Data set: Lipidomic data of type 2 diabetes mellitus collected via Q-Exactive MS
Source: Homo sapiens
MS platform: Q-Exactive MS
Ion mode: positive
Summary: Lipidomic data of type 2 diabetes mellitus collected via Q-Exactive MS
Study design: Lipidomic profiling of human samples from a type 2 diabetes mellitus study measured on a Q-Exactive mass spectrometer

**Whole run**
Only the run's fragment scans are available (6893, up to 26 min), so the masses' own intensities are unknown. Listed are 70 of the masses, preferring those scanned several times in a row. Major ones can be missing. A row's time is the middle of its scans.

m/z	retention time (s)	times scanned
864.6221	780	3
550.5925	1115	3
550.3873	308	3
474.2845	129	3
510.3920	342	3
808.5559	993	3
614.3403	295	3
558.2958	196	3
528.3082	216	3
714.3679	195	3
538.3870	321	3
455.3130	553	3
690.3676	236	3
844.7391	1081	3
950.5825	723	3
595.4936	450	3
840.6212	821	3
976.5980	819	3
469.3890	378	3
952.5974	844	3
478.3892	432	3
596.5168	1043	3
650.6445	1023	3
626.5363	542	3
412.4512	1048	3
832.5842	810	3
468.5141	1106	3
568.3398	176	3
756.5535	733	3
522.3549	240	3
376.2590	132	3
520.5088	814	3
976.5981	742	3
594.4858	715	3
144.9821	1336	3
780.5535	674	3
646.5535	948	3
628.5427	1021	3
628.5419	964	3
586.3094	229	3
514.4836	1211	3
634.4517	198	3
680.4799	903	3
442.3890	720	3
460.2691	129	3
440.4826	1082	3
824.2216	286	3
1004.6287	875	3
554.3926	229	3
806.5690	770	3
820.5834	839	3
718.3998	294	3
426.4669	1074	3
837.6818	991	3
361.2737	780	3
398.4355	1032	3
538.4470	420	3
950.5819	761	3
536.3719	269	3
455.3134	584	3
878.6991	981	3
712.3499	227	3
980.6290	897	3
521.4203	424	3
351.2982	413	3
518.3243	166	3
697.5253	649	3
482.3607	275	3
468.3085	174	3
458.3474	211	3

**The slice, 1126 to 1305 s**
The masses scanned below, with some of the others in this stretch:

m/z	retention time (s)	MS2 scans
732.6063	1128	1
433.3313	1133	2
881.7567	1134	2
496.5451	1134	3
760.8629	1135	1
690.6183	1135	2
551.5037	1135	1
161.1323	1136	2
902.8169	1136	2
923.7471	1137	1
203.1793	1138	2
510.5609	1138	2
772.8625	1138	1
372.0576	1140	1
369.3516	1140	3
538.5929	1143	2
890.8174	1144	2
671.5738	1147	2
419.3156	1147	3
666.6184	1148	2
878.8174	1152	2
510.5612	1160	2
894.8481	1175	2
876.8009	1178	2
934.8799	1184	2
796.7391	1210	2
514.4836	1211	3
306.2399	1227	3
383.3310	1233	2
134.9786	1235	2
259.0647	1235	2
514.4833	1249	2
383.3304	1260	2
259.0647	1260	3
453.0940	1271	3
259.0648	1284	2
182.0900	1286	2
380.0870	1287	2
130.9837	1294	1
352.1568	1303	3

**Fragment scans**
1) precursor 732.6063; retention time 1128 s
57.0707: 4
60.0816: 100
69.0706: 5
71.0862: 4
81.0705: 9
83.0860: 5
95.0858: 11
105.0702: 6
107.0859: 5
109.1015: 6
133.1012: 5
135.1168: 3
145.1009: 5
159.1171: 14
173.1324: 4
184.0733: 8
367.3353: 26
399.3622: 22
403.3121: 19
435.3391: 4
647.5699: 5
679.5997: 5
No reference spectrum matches. No confident formula. By mass alone: 159.1171 C12H15+, 133.1012 C10H13+, 109.1015 C8H13+, 107.0859 C8H11+, 105.0702 C8H9+, 95.0858 C7H11+, 83.0860 C6H11+, 81.0705 C6H9+, 69.0706 C5H9+.

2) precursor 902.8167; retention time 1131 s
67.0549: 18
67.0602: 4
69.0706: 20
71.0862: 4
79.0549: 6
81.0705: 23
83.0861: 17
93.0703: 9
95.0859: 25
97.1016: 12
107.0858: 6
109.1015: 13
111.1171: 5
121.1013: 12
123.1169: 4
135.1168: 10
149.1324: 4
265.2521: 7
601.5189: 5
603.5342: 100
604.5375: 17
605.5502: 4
Level 3: TG 54:3 | C57H104O6 | [M+NH4]+. Sum composition; the individual chains are not resolved.
Peak formulas, by exact mass: m/z 67.0549 C5H7+; m/z 69.0706 C5H9+; m/z 79.0549 C6H7+; m/z 81.0705 C6H9+; m/z 83.0861 C6H11+; m/z 93.0703 C7H9+; m/z 95.0859 C7H11+; m/z 97.1016 C7H13+; m/z 107.0858 C8H11+; m/z 109.1015 C8H13+; m/z 111.1171 C8H15+; m/z 121.1013 C9H13+; m/z 123.1169 C9H15+; m/z 135.1168 C10H15+; m/z 149.1324 C11H17+; m/z 601.5189 C39H69O4+; m/z 605.5502 C39H73O4+

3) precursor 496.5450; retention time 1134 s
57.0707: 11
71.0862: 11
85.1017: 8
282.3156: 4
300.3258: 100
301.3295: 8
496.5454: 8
The ion is C33H70NO+.

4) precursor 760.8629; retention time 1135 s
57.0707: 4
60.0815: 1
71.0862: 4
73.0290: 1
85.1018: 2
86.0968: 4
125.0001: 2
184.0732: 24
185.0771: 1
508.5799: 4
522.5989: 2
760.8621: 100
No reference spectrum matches. No confident formula. By mass alone: 86.0968 C5H12N+, 85.1018 C6H13+, 73.0290 C3H5O2+, 71.0862 C5H11+.

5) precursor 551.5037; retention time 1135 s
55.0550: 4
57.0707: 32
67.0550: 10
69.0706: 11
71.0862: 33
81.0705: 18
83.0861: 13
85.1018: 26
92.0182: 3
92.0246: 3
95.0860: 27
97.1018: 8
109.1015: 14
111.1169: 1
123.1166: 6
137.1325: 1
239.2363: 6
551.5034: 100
Best ion formula, uncertain: C35H67O4+.
Peak formulas, by exact mass: m/z 55.0550 C4H7+; m/z 57.0707 C4H9+; m/z 67.0550 C5H7+; m/z 69.0706 C5H9+; m/z 71.0862 C5H11+; m/z 81.0705 C6H9+; m/z 83.0861 C6H11+; m/z 85.1018 C6H13+; m/z 95.0860 C7H11+; m/z 97.1018 C7H13+; m/z 109.1015 C8H13+; m/z 123.1166 C9H15+; m/z 137.1325 C10H17+; m/z 551.5034 C35H67O4+ (precursor)

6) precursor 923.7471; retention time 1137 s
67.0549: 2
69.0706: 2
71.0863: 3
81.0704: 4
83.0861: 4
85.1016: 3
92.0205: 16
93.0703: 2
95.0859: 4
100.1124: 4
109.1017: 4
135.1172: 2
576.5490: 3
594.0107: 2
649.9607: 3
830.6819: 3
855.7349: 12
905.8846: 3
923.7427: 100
Comes out with scan 2, and together they fit one molecule, C57H104O6, as [M+NH4]+ there and [M+K]+ here. Going by this scan only: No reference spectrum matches. No confident formula. By mass alone: 135.1172 C10H15+, 109.1017 C8H13+, 100.1124 C6H14N+, 95.0859 C7H11+, 93.0703 C7H9+, 85.1016 C6H13+, 83.0861 C6H11+, 81.0704 C6H9+, 71.0863 C5H11+, 69.0706 C5H9+, 67.0549 C5H7+.

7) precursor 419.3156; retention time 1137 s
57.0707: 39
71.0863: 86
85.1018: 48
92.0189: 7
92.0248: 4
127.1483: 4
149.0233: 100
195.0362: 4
Ion C26H43O4+, likely [M+H]+ of C26H42O4; structure open. Estimated probability 0.97.
Peak formulas, by exact mass: m/z 57.0707 C4H9+; m/z 71.0863 C5H11+; m/z 85.1018 C6H13+; m/z 149.0233 C8H5O3+

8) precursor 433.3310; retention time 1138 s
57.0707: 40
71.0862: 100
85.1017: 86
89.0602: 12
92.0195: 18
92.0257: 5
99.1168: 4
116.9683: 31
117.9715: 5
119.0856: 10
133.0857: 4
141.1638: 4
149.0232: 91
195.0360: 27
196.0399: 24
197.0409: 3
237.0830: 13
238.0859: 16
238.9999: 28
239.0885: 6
Ion C27H45O4+, likely [M+H]+ of C27H44O4; structure open. Estimated probability 0.93.
Peak formulas, by exact mass: m/z 57.0707 C4H9+; m/z 71.0862 C5H11+; m/z 85.1017 C6H13+; m/z 99.1168 C7H15+; m/z 119.0856 C9H11+; m/z 149.0232 C8H5O3+
Possible structures for C27H44O4 [M+H]+ (probability): 0.11 2-O-decyl 1-O-nonyl benzene-1,2-dicarboxylate, CCCCCCCCCCOC(=O)c1ccccc1C(=O)OCCCCCCCCC; 0.05 CC(C)CCCCCCCOC(=O)c1ccccc1C(=O)OCCCCCCC(C)C; 0.04 1-O-decyl 2-O-(7-methyloctyl) benzene-1,2-dicarboxylate, CCCCCCCCCCOC(=O)c1ccccc1C(=O)OCCCCCCC(C)C; 0.80 other

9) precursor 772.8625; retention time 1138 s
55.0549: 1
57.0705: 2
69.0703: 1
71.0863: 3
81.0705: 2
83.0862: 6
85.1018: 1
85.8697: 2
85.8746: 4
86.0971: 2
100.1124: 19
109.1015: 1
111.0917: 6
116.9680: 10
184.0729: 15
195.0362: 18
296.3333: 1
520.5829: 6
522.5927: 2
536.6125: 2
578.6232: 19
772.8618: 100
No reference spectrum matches. No confident formula. By mass alone: 111.0917 C6H11N2+, 109.1015 C8H13+, 100.1124 C6H14N+, 86.0971 C5H12N+, 85.1018 C6H13+, 83.0862 C6H11+, 81.0705 C6H9+, 71.0863 C5H11+, 69.0703 C5H9+, 57.0705 C4H9+, 55.0549 C4H7+.

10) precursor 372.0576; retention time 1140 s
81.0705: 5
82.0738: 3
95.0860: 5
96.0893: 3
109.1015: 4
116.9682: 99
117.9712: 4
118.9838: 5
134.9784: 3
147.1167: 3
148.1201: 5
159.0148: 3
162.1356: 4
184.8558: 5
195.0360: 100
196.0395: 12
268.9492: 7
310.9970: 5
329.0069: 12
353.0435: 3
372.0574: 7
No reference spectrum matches. Formula candidates: C16H16FKN3O2S+, score 0.50. By mass alone: 95.0860 C7H11+, 81.0705 C6H9+.

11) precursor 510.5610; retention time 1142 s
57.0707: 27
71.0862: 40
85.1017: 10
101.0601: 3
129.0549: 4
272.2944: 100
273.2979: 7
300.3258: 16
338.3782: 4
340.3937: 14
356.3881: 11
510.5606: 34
The ion is C34H72NO+.

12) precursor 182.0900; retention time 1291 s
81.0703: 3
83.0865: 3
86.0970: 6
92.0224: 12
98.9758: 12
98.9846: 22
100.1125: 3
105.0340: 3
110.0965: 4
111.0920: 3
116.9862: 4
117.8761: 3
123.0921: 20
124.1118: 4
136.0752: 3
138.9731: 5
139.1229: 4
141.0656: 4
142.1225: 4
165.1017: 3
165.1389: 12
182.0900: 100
The ion is C6H13N3NaO2+. Another ion of the same compound would help confirm this.

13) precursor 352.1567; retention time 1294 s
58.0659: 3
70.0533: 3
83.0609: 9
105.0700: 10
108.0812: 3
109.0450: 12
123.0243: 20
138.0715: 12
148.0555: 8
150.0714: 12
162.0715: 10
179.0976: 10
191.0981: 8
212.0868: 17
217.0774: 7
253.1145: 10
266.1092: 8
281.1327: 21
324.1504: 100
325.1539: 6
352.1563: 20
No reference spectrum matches. No confident formula. By mass alone: 105.0700 C8H9+, 83.0609 C4H7N2+.

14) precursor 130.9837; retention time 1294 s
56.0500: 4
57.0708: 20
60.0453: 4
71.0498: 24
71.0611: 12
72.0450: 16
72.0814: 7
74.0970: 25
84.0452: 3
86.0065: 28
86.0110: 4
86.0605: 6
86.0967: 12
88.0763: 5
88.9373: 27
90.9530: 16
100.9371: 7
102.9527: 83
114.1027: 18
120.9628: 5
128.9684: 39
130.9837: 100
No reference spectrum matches. No confident formula. Neutral losses: C2H4 to 102.9527, C3H6 to 88.9373.

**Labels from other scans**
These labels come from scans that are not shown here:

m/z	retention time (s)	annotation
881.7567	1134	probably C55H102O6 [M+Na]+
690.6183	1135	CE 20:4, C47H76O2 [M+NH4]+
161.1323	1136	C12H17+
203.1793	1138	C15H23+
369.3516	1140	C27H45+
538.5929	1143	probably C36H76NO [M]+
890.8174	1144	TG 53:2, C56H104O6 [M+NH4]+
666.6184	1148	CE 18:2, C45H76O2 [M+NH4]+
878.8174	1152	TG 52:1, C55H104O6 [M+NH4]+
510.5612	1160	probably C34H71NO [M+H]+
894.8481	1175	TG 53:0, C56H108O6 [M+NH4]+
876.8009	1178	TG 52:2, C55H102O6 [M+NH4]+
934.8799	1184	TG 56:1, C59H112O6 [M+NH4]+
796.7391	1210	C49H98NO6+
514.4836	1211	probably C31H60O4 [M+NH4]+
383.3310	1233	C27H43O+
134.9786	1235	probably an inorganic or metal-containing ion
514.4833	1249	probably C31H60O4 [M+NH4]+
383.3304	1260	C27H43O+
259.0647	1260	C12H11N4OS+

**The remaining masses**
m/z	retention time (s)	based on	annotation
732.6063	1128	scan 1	unknown
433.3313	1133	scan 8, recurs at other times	probably C27H44O4 [M+H]+ (perhaps background, or a peak's tail)
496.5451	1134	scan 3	probably C33H70NO+
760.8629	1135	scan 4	unknown
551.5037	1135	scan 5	tentatively C35H67O4+
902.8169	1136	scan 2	TG 54:3, C57H104O6 [M+NH4]+
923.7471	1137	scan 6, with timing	probably [M+K]+ of the molecule that gives 902.8169 (TG 54:3)
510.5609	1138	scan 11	probably C34H72NO+
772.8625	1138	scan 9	unknown
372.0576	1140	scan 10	unknown
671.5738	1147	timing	probably [M+Na]+ of the molecule that gives 666.6184 (CE 18:2)
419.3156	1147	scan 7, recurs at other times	probably C26H42O4 [M+H]+ (perhaps background, or a peak's tail)
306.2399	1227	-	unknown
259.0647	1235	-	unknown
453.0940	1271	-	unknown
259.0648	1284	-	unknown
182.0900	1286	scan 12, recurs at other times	probably C6H13N3NaO2+ (perhaps background, or a peak's tail)
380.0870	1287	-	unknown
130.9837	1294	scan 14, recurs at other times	unknown (perhaps background, or a peak's tail)
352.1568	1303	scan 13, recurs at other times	unknown (perhaps background, or a peak's tail)

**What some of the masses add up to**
- At 1136 s, 2 masses probably come from one molecule, TG 54:3 (C57H104O6): 902.8169 [M+NH4]+ and 923.7471 [M+K]+.
- At 1148 s, 2 masses probably come from one molecule, CE 18:2 (C45H76O2): 666.6184 [M+NH4]+ and 671.5738 [M+Na]+.